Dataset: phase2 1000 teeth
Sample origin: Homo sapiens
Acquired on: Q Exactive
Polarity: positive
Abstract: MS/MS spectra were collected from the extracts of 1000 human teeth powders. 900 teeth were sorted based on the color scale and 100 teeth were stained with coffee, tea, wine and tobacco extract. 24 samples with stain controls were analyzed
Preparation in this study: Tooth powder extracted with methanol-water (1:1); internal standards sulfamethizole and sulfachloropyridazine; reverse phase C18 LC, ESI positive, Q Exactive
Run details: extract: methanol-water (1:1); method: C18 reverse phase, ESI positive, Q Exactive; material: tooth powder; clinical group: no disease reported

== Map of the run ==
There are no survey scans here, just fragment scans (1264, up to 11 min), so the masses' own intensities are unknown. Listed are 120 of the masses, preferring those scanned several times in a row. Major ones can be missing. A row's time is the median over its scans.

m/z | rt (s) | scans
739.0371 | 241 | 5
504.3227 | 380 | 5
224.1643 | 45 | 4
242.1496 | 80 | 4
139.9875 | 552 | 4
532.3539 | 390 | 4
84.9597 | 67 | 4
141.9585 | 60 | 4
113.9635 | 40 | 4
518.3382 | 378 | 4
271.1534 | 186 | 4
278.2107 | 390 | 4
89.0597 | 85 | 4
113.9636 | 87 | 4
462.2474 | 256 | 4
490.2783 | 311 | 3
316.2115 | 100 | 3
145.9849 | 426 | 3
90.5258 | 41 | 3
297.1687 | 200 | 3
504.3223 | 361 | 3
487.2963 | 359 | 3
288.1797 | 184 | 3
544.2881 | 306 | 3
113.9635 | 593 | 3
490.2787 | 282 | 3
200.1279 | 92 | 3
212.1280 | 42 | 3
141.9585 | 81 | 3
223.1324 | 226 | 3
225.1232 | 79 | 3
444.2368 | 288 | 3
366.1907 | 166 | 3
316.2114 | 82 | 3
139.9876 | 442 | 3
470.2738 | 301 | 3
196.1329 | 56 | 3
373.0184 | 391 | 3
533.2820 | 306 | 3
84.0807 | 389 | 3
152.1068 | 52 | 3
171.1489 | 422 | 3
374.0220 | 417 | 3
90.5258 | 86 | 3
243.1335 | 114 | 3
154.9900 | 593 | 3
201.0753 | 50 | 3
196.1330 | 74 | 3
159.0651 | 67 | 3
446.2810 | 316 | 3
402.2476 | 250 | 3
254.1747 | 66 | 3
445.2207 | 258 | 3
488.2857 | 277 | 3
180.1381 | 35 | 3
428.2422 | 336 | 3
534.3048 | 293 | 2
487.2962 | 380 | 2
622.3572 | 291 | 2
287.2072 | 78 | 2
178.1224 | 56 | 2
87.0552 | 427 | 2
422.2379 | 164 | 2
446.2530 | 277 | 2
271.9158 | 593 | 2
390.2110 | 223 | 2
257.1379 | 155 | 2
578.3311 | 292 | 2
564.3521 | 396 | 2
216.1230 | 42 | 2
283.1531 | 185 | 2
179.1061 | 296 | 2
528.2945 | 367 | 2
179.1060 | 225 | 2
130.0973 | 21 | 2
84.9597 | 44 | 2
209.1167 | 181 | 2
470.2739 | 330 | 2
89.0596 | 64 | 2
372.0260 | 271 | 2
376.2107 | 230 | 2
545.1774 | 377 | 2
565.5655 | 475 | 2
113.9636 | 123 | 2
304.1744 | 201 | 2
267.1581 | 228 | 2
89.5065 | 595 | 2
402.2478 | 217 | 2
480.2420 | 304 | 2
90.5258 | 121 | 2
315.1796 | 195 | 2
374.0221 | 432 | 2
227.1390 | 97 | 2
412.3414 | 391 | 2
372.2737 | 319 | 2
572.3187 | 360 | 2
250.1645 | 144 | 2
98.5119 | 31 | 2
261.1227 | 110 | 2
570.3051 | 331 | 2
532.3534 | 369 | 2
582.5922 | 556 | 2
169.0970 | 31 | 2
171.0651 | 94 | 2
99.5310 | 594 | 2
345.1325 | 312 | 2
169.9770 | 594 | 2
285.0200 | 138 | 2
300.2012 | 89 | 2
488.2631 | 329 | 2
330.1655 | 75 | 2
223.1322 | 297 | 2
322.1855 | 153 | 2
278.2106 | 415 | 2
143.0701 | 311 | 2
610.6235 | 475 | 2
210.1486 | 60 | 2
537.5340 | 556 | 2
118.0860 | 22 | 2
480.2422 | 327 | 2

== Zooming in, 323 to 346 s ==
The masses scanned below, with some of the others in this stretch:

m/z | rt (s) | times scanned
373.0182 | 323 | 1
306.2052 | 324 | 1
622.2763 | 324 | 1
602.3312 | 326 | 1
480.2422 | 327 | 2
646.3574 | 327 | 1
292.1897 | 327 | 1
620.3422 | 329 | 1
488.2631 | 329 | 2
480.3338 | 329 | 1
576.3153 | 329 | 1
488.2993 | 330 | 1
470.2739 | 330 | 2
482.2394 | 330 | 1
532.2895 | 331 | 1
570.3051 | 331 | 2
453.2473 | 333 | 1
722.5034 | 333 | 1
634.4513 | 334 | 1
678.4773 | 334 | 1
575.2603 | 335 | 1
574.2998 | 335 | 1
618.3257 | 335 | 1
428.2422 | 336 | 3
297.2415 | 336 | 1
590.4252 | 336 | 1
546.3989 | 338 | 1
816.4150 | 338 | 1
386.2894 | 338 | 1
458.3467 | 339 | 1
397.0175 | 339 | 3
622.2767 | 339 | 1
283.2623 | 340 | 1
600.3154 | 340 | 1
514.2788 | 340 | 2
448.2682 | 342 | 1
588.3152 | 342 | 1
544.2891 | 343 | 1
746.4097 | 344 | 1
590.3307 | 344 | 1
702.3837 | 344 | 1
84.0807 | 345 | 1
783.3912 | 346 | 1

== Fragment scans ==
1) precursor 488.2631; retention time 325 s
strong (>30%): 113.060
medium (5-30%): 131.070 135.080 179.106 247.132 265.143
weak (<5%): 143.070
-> Ion C27H38NO7+, likely [M+NH4]+ of C27H34O7; structure open. Likely class: Benzene and substituted derivatives.
Peak formulas, by exact mass:
113.060 = C6H9O2+
131.070 = C6H11O3+
135.080 = C9H11O+
143.070 = C7H11O3+
179.106 = C11H15O2+
247.132 = C15H19O3+
265.143 = C15H21O4+

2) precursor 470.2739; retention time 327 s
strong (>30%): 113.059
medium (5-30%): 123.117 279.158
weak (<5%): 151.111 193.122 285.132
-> Ion C24H40NO8+, likely [M+NH4]+ of C24H36O8; structure open.
Peak formulas, by exact mass:
113.059 = C6H9O2+
123.117 = C9H15+
193.122 = C12H17O2+
279.158 = C16H23O4+ loss of C8H17NO4

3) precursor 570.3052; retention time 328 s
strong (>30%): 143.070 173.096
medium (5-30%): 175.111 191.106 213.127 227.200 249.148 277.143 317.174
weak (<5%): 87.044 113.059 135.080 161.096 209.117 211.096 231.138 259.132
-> Ion C32H44NO8+, likely [M+NH4]+ of C32H40O8; structure open.
Peak formulas, by exact mass:
143.070 = C7H11O3+
173.096 = C12H13O+
175.111 = C12H15O+
191.106 = C12H15O2+
213.127 = C15H17O+
227.200 = C14H27O2+
231.138 = C15H19O2+
249.148 = C15H21O3+
259.132 = C16H19O3+
277.143 = C16H21O4+
317.174 = C19H25O4+

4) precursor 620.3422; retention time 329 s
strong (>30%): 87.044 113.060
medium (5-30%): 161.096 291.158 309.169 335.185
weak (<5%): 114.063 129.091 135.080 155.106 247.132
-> Ion C33H50NO10+, likely [M+NH4]+ of C33H46O10; structure open. Likely class: Benzene and substituted derivatives.
Peak formulas, by exact mass:
87.044 = C4H7O2+
113.060 = C6H9O2+
135.080 = C9H11O+
161.096 = C11H13O+
291.158 = C17H23O4+
309.169 = C17H25O5+
335.185 = C19H27O5+

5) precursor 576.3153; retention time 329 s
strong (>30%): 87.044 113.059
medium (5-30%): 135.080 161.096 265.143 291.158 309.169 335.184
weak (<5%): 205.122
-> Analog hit: a known compound | C=C(C)C(=O)OCCOCCOCCOc1ccc(C(C)(C)c2ccc(OCCOCCOCCOC(=O)C(=C)C)cc2)cc1 | [M+NH4]+ | delta -70.0419 | -C4H6O. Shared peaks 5, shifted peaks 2. Likely C31H42O9, observed as [M+NH4]+. The scaffold is a hypothesis.
Peak formulas, by exact mass:
87.044 = C4H7O2+
113.059 = C6H9O2+
135.080 = C9H11O+
161.096 = C11H13O+
205.122 = C13H17O2+
265.143 = C15H21O4+
291.158 = C17H23O4+
309.169 = C17H25O5+
335.184 = C19H27O5+

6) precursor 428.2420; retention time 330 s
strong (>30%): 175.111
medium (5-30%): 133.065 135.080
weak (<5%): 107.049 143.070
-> Composition C25H34NO5+; not identified further.
Peak formulas, by exact mass:
133.065 = C9H9O+
135.080 = C9H11O+
175.111 = C12H15O+

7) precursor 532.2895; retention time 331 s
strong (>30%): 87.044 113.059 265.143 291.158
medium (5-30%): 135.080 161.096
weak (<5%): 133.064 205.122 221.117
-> Ion C29H42NO8+, likely [M+NH4]+ of C29H38O8; structure open.
Peak formulas, by exact mass:
87.044 = C4H7O2+
113.059 = C6H9O2+
135.080 = C9H11O+
161.096 = C11H13O+
265.143 = C15H21O4+
291.158 = C17H23O4+
Possible structures for C29H38O8 [M+NH4]+ (probability):
C=C(C)C(=O)OCCOCCOc1ccc(C(C)(C)c2ccc(OCCOCCOC(C)=O)cc2)cc1 (in silico) (0.22)
none of these (0.78)

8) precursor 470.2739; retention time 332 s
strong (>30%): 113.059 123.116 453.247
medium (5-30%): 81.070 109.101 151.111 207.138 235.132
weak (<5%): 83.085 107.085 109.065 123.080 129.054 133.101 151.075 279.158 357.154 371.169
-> Ion C24H40NO8+, likely [M+NH4]+ of C24H36O8; structure open.
Peak formulas, by exact mass:
81.070 = C6H9+
109.101 = C8H13+
113.059 = C6H9O2+
123.116 = C9H15+
129.054 = C6H9O3+
133.101 = C10H13+
151.111 = C10H15O+
207.138 = C13H19O2+
235.132 = C14H19O3+
453.247 = C24H37O8+ loss of NH3

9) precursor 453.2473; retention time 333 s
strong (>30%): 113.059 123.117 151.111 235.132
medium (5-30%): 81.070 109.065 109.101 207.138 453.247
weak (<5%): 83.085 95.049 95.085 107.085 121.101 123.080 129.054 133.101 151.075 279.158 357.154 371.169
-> Elutes with scan 2, and the two masses fit one molecule, C24H36O8, as [M+NH4]+ there and [M+H]+ here. So this ion is probably C24H37O8+.
Peak formulas, by exact mass:
81.070 = C6H9+
83.085 = C6H11+
107.085 = C8H11+
109.065 = C7H9O+
109.101 = C8H13+
113.059 = C6H9O2+
123.117 = C9H15+
129.054 = C6H9O3+
133.101 = C10H13+
151.111 = C10H15O+
207.138 = C13H19O2+
235.132 = C14H19O3+
453.247 = C24H37O8+ precursor

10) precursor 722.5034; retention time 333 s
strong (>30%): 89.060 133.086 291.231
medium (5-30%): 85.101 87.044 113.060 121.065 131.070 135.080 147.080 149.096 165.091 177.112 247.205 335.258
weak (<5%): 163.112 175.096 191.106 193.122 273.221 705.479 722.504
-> [M+NH4]+ of C37H68O12; a weak lead is CCCCCCCCCc1ccc(OCCOCCOCCOCCOCCOCCOCCOCCOCCOCCOCCO)cc1 or something close to it. Likely class: Phenol ethers.
Peak formulas, by exact mass:
85.101 = C6H13+
87.044 = C4H7O2+
89.060 = C4H9O2+
113.060 = C6H9O2+
121.065 = C8H9O+
131.070 = C6H11O3+
133.086 = C6H13O3+
135.080 = C9H11O+
147.080 = C10H11O+
149.096 = C10H13O+
163.112 = C11H15O+
165.091 = C10H13O2+
175.096 = C8H15O4+
177.112 = C8H17O4+
247.205 = C17H27O+
291.231 = C19H31O2+
335.258 = C21H35O3+
722.504 = C37H72NO12+ precursor
Possible structures for C37H68O12 [M+NH4]+ (probability):
CCCCCCCCCc1ccc(OCCOCCOCCOCCOCCOCCOCCOCCOCCOCCOCCO)cc1 (0.37)
CCCCCCC(C)(C)c1ccc(OCCOCCOCCOCCOCCOCCOCCOCCOCCOCCOCCO)cc1 (0.11)
CCC(C)CCC(CC)c1ccc(OCCOCCOCCOCCOCCOCCOCCOCCOCCOCCOCCO)cc1 (0.06)
none of these (0.46)

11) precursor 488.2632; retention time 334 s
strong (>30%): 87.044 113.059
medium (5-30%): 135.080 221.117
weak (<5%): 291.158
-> Ion C27H38NO7+, likely [M+NH4]+ of C27H34O7; structure open.
Peak formulas, by exact mass:
87.044 = C4H7O2+
113.059 = C6H9O2+
135.080 = C9H11O+
221.117 = C13H17O3+
291.158 = C17H23O4+ loss of C10H15NO3
Possible structures for C27H34O7 [M+NH4]+ (probability):
C=C(C)C(=O)OCCOCCOc1ccc(C(C)(C)c2ccc(OCCOC(C)=O)cc2)cc1 (in silico) (0.23)
none of these (0.77)

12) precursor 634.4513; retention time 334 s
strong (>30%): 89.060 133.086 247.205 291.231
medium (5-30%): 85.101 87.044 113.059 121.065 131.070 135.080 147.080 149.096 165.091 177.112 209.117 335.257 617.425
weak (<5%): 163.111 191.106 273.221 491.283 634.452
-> C33H60O10, seen as [M+NH4]+. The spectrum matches Nonoxynol-9, CCCCCCCCCc1ccc(OCCOCCOCCOCCOCCOCCOCCOCCOCCO)cc1 (MSI level 2).
Peak formulas, by exact mass:
85.101 = C6H13+ from *CCCCCC
87.044 = C4H7O2+
89.060 = C4H9O2+ from *CCOCCO
121.065 = C8H9O+
131.070 = C6H11O3+
133.086 = C6H13O3+ from *CCOCCOCCO
135.080 = C9H11O+
147.080 = C10H11O+
149.096 = C10H13O+
163.111 = C11H15O+
165.091 = C10H13O2+
177.112 = C8H17O4+ from *CCOCCOCCOCCO
191.106 = C12H15O2+
209.117 = C12H17O3+
247.205 = C17H27O+ from *CCOc1ccc(CCCCCCCCC)cc1
273.221 = C19H29O+
291.231 = C19H31O2+ from *CCOCCOc1ccc(CCCCCCCCC)cc1
335.257 = C21H35O3+ from *CCOCCOCCOc1ccc(CCCCCCCCC)cc1
491.283 = C24H43O10+ from *c1ccc(OCCOCCOCCOCCOCCOCCOCCOCCOCCO)cc1
617.425 = C33H61O10+ loss of NH3
634.452 = C33H64NO10+ precursor

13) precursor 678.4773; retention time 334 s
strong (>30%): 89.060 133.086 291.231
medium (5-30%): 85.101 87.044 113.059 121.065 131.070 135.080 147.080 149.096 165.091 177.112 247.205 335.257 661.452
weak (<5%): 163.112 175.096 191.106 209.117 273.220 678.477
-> [M+NH4]+ of C35H64O11; a weak lead is CCCCCCCCCc1ccc(OCCOCCOCCOCCOCCOCCOCCOCCOCCOCCO)cc1 or something close to it. Likely class: Phenol ethers.
Peak formulas, by exact mass:
85.101 = C6H13+
87.044 = C4H7O2+
89.060 = C4H9O2+
113.059 = C6H9O2+
121.065 = C8H9O+
131.070 = C6H11O3+
133.086 = C6H13O3+
135.080 = C9H11O+
147.080 = C10H11O+
149.096 = C10H13O+
163.112 = C11H15O+
165.091 = C10H13O2+
177.112 = C8H17O4+
209.117 = C12H17O3+
247.205 = C17H27O+
291.231 = C19H31O2+
335.257 = C21H35O3+
661.452 = C35H65O11+ loss of NH3
678.477 = C35H68NO11+ precursor
Possible structures for C35H64O11 [M+NH4]+ (probability):
CCCCCCCCCc1ccc(OCCOCCOCCOCCOCCOCCOCCOCCOCCOCCO)cc1 (0.18)
CCCCCCC(C)(C)c1ccc(OCCOCCOCCOCCOCCOCCOCCOCCOCCOCCO)cc1 (0.14)
CC(C)CC(C)CC(C)c1ccc(OCCOCCOCCOCCOCCOCCOCCOCCOCCOCCO)cc1 (0.06)
none of these (0.62)

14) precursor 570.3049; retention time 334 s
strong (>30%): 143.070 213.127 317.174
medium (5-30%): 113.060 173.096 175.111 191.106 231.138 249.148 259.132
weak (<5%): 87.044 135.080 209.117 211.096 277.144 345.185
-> Ion C32H44NO8+, likely [M+NH4]+ of C32H40O8; structure open.
Peak formulas, by exact mass:
87.044 = C4H7O2+
113.060 = C6H9O2+
143.070 = C7H11O3+
173.096 = C12H13O+
175.111 = C12H15O+
191.106 = C12H15O2+
209.117 = C12H17O3+
211.096 = C11H15O4+
213.127 = C15H17O+
231.138 = C15H19O2+
249.148 = C15H21O3+
259.132 = C16H19O3+
317.174 = C19H25O4+

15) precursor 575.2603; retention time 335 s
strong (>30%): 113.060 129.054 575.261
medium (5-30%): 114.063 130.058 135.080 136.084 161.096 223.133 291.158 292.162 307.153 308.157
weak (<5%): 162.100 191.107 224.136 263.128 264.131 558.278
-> Appears at about the same time as scan 3, and the two masses fit one molecule, C32H40O8, as [M+NH4]+ there and [M+Na]+ here. The ion is then C32H40NaO8+.
Peak formulas, by exact mass:
113.060 = C6H9O2+
129.054 = C6H9O3+
135.080 = C9H11O+
161.096 = C11H13O+
223.133 = C13H19O3+
291.158 = C17H23O4+
307.153 = C17H23O5+
575.261 = C32H40NaO8+ precursor

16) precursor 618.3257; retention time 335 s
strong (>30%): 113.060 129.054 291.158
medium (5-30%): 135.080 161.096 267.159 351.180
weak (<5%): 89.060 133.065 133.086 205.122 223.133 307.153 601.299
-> [M+NH4]+ of C33H44O10; a weak lead is C=C(C)C(=O)OCCOCC(O)COc1ccc(C(C)(C)c2ccc(OCC(O)COCCOC(=O)C(=C)C)cc2)cc1 or something close to it.
Peak formulas, by exact mass:
113.060 = C6H9O2+
129.054 = C6H9O3+
135.080 = C9H11O+
161.096 = C11H13O+
267.159 = C15H23O4+
291.158 = C17H23O4+
351.180 = C19H27O6+

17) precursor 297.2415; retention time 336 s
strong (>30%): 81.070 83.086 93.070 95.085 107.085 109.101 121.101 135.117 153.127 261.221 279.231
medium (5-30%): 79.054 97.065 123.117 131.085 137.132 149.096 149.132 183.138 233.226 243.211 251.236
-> Probably FA 18:2;O, C18H32O3, as [M+H]+.
Peak formulas, by exact mass:
79.054 = C6H7+
81.070 = C6H9+
83.086 = C6H11+
93.070 = C7H9+
95.085 = C7H11+
97.065 = C6H9O+
107.085 = C8H11+ loss of C10H22O3
109.101 = C8H13+ loss of C10H20O3
121.101 = C9H13+ loss of C9H20O3
123.117 = C9H15+ loss of C9H18O3
131.085 = C10H11+
135.117 = C10H15+ loss of C8H18O3
137.132 = C10H17+ loss of C8H16O3
149.096 = C10H13O+
149.132 = C11H17+ loss of C7H16O3
153.127 = C10H17O+ loss of C8H16O2
183.138 = C11H19O2+ loss of C7H14O
233.226 = C17H29+ loss of CH2O2 + H2O
243.211 = C18H27+ loss of 3 H2O
251.236 = C17H31O+ loss of CH2O2
261.221 = C18H29O+ loss of 2 H2O
279.231 = C18H31O2+ loss of H2O

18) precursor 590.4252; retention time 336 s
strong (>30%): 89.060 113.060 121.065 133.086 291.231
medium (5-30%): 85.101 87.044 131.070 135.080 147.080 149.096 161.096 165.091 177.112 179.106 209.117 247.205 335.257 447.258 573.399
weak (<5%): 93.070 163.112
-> [M+NH4]+ of C31H56O9; a weak lead is CCCCCCCCCc1ccc(OCCOCCOCCOCCOCCOCCOCCOCCO)cc1 or something close to it.
Peak formulas, by exact mass:
85.101 = C6H13+
87.044 = C4H7O2+
113.060 = C6H9O2+
121.065 = C8H9O+
131.070 = C6H11O3+
135.080 = C9H11O+
147.080 = C10H11O+
149.096 = C10H13O+
161.096 = C11H13O+
163.112 = C11H15O+
165.091 = C10H13O2+
179.106 = C11H15O2+
209.117 = C12H17O3+
247.205 = C17H27O+
291.231 = C19H31O2+
447.258 = C22H39O9+ loss of C9H21N
573.399 = C31H57O9+ loss of NH3
Possible structures for C31H56O9 [M+NH4]+ (probability):
CCCCCCCCCc1ccc(OCCOCCOCCOCCOCCOCCOCCOCCO)cc1 (0.30)
CCCCCCC(C)(C)c1ccc(OCCOCCOCCOCCOCCOCCOCCOCCO)cc1 (0.20)
none of these (0.50)

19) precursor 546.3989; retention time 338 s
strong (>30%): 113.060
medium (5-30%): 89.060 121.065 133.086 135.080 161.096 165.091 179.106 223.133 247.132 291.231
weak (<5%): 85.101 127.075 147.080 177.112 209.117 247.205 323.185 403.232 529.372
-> [M+NH4]+ of C29H52O8; a weak lead is CCCCCCCCCc1ccc(OCCOCCOCCOCCOCCOCCOCCO)cc1 or something close to it.
Peak formulas, by exact mass:
113.060 = C6H9O2+
121.065 = C8H9O+
135.080 = C9H11O+
161.096 = C11H13O+
165.091 = C10H13O2+
179.106 = C11H15O2+
223.133 = C13H19O3+
247.132 = C15H19O3+
247.205 = C17H27O+
291.231 = C19H31O2+
Possible structures for C29H52O8 [M+NH4]+ (probability):
CCCCCCCCCc1ccc(OCCOCCOCCOCCOCCOCCOCCO)cc1 (0.31)
CCCCCCCCCc1ccccc1OCCOCCOCCOCCOCCOCCOCCO (0.17)
CCCCCCC(C)(C)c1ccc(OCCOCCOCCOCCOCCOCCOCCO)cc1 (0.11)
none of these (0.41)

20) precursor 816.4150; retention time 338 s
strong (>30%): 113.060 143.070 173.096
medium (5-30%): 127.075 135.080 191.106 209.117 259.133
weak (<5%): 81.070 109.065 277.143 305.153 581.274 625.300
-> Tentative composition C43H62NO14+.
Peak formulas, by exact mass:
113.060 = C6H9O2+
127.075 = C7H11O2+
135.080 = C9H11O+
143.070 = C7H11O3+
173.096 = C12H13O+
191.106 = C12H15O2+
209.117 = C12H17O3+
259.133 = C16H19O3+
277.143 = C16H21O4+

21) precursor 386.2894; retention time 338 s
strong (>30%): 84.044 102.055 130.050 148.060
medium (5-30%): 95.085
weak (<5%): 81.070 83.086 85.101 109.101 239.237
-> C21H39NO5, [M+H]+, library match (level 2). SMILES CCCCCCCCCCCCCCCC(=O)NC(CCC(=O)O)C(=O)O Chain isomers are possible.
Peak formulas, by exact mass:
81.070 = C6H9+
83.086 = C6H11+
84.044 = C4H6NO+
85.101 = C6H13+
95.085 = C7H11+
102.055 = C4H8NO2+
109.101 = C8H13+
130.050 = C5H8NO3+
148.060 = C5H10NO4+
239.237 = C16H31O+ loss of C5H9NO4

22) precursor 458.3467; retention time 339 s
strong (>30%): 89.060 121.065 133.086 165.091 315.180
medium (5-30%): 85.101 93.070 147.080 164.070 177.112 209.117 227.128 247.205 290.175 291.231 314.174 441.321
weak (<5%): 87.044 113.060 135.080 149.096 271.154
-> Ion C25H48NO6+, likely [M+NH4]+ of C25H44O6; structure open.
Peak formulas, by exact mass:
85.101 = C6H13+
87.044 = C4H7O2+
93.070 = C7H9+
121.065 = C8H9O+
135.080 = C9H11O+
147.080 = C10H11O+
149.096 = C10H13O+
164.070 = C9H10NO2+
165.091 = C10H13O2+
209.117 = C12H17O3+
227.128 = C12H19O4+
247.205 = C17H27O+
271.154 = C14H23O5+ loss of C11H25NO
315.180 = C16H27O6+ loss of C9H21N
441.321 = C25H45O6+ loss of NH3
Possible structures for C25H44O6 [M+NH4]+ (probability):
CCCCCCC(C)(C)c1ccc(OCCOCCOCCOCCOCCO)cc1 (0.28)
CCCCCCCCCc1ccc(OCCOCCOCCOCCOCCO)cc1 (0.14)
none of these (0.58)

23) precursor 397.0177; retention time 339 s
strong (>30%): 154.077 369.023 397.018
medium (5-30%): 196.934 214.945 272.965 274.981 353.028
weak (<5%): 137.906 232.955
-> Mass differences fit CO to 369.023, CO2 to 353.028. Candidate ion formulas, none certain: C19H14BrN2O3+ 0.40.

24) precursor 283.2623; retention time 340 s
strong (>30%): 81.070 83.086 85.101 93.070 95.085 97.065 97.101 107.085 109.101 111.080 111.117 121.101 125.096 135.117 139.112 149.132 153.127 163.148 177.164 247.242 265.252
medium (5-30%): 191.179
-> Composition C18H35O2+; not identified further.
Peak formulas, by exact mass:
81.070 = C6H9+
83.086 = C6H11+
85.101 = C6H13+ loss of C12H22O2
93.070 = C7H9+
95.085 = C7H11+ loss of C11H24O2
97.065 = C6H9O+ loss of C12H26O
97.101 = C7H13+ loss of C11H22O2
107.085 = C8H11+
109.101 = C8H13+ loss of C10H22O2
111.080 = C7H11O+ loss of C11H24O
111.117 = C8H15+ loss of C10H20O2
121.101 = C9H13+
125.096 = C8H13O+ loss of C10H22O
135.117 = C10H15+
139.112 = C9H15O+ loss of C9H20O
149.132 = C11H17+
153.127 = C10H17O+ loss of C8H18O
247.242 = C18H31+ loss of 2 H2O
265.252 = C18H33O+ loss of H2O

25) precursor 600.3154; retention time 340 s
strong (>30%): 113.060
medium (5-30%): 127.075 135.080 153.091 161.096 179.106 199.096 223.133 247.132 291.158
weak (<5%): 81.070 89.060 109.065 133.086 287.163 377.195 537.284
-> Tentative composition C33H46NO9+.
Peak formulas, by exact mass:
81.070 = C6H9+
113.060 = C6H9O2+
127.075 = C7H11O2+
135.080 = C9H11O+
153.091 = C9H13O2+
161.096 = C11H13O+
179.106 = C11H15O2+
199.096 = C10H15O4+
223.133 = C13H19O3+
247.132 = C15H19O3+
291.158 = C17H23O4+

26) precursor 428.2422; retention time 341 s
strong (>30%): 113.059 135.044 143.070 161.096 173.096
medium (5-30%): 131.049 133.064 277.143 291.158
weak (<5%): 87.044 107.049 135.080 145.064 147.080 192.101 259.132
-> Tentative composition C25H34NO5+.
Peak formulas, by exact mass:
107.049 = C7H7O+
113.059 = C6H9O2+
131.049 = C9H7O+
133.064 = C9H9O+
135.044 = C8H7O2+
143.070 = C7H11O3+
145.064 = C10H9O+
161.096 = C11H13O+
173.096 = C12H13O+
277.143 = C16H21O4+ loss of C9H13NO
291.158 = C17H23O4+ loss of C8H11NO

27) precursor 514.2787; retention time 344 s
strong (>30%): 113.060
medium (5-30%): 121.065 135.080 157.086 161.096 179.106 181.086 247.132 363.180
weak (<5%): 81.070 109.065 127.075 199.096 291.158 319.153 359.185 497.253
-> [M+NH4]+ of C29H36O7; a weak lead is C=C(C)C(=O)OCCOCCOc1ccc(C(C)(C)c2ccc(OCC(O)C(=O)C(=C)C)cc2)cc1 or something close to it. Likely class: Benzene and substituted derivatives.
Peak formulas, by exact mass:
113.060 = C6H9O2+
121.065 = C8H9O+
135.080 = C9H11O+
157.086 = C8H13O3+
161.096 = C11H13O+
179.106 = C11H15O2+
181.086 = C10H13O3+
247.132 = C15H19O3+
363.180 = C20H27O6+ loss of C9H13NO
497.253 = C29H37O7+ loss of NH3

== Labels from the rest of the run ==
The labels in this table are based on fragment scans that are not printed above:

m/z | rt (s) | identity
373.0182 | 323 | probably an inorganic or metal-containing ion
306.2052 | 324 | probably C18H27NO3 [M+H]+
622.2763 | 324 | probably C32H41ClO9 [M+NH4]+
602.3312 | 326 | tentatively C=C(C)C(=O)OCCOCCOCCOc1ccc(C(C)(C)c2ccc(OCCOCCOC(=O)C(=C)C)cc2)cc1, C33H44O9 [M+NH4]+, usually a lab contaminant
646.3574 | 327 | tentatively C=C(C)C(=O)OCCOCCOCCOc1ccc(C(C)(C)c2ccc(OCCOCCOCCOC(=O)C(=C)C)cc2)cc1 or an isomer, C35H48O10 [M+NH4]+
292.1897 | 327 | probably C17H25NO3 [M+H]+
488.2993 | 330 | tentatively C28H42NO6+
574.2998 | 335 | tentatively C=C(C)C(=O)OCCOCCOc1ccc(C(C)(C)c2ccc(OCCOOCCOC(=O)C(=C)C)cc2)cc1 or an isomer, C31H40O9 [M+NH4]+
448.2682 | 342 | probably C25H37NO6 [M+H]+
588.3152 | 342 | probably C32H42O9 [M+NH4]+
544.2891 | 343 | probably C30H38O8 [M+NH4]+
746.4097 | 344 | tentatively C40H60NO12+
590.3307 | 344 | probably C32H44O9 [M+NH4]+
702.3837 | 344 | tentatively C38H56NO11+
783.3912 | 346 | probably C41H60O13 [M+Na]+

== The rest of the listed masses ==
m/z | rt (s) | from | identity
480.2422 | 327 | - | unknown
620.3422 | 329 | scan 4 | probably C33H46O10 [M+NH4]+, in a PEG-type series, so probably a contaminant
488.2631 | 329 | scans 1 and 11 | probably C27H34O7 [M+NH4]+, in a PEG-type series, so probably a contaminant
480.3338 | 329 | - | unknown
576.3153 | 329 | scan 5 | probably C31H42O9 [M+NH4]+, in a PEG-type series, so probably a contaminant
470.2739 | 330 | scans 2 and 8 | probably C24H36O8 [M+NH4]+
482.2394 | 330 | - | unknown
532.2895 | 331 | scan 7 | probably C29H38O8 [M+NH4]+, in a PEG-type series, so probably a contaminant
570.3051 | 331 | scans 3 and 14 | probably C32H40O8 [M+NH4]+
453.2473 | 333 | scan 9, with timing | probably [M+H]+ of the molecule that gives 470.2739 (C24H36O8)
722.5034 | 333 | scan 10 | tentatively CCCCCCCCCc1ccc(OCCOCCOCCOCCOCCOCCOCCOCCOCCOCCOCCO)cc1 or an isomer, C37H68O12 [M+NH4]+, usually a lab contaminant
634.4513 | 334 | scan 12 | putatively Nonoxynol-9, C33H60O10 [M+NH4]+, usually a lab contaminant
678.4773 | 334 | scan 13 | tentatively CCCCCCCCCc1ccc(OCCOCCOCCOCCOCCOCCOCCOCCOCCOCCO)cc1 or an isomer, C35H64O11 [M+NH4]+, usually a lab contaminant
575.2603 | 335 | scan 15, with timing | probably [M+Na]+ of the molecule that gives 570.3051 (C32H40O8)
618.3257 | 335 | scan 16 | tentatively C=C(C)C(=O)OCCOCC(O)COc1ccc(C(C)(C)c2ccc(OCC(O)COCCOC(=O)C(=C)C)cc2)cc1 or an isomer, C33H44O10 [M+NH4]+
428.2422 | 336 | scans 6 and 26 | C25H34NO5+
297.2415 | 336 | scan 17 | likely FA 18:2;O, C18H32O3 [M+H]+
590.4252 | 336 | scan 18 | tentatively CCCCCCCCCc1ccc(OCCOCCOCCOCCOCCOCCOCCOCCO)cc1 or an isomer, C31H56O9 [M+NH4]+, usually a lab contaminant
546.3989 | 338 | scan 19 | tentatively CCCCCCCCCc1ccc(OCCOCCOCCOCCOCCOCCOCCO)cc1 or an isomer, C29H52O8 [M+NH4]+, usually a lab contaminant
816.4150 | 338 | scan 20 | tentatively C43H62NO14+
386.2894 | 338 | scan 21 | putatively CCCCCCCCCCCCCCCC(=O)NC(CCC(=O)O)C(=O)O or an isomer, C21H39NO5 [M+H]+
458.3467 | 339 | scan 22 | probably C25H44O6 [M+NH4]+
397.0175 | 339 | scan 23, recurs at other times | unknown (perhaps background, or a peak's tail)
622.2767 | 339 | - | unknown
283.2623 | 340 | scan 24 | C18H35O2+
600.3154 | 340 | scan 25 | tentatively C33H46NO9+
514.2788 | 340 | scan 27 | tentatively C=C(C)C(=O)OCCOCCOc1ccc(C(C)(C)c2ccc(OCC(O)C(=O)C(=C)C)cc2)cc1 or an isomer, C29H36O7 [M+NH4]+, usually a lab contaminant
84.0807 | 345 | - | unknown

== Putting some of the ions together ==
- At 330 s, 2 masses probably come from one molecule, C24H36O8: 470.2739 [M+NH4]+ and 453.2473 [M+H]+.
- At 331 s, 2 masses probably come from one molecule, C32H40O8: 570.3051 [M+NH4]+ and 575.2603 [M+Na]+.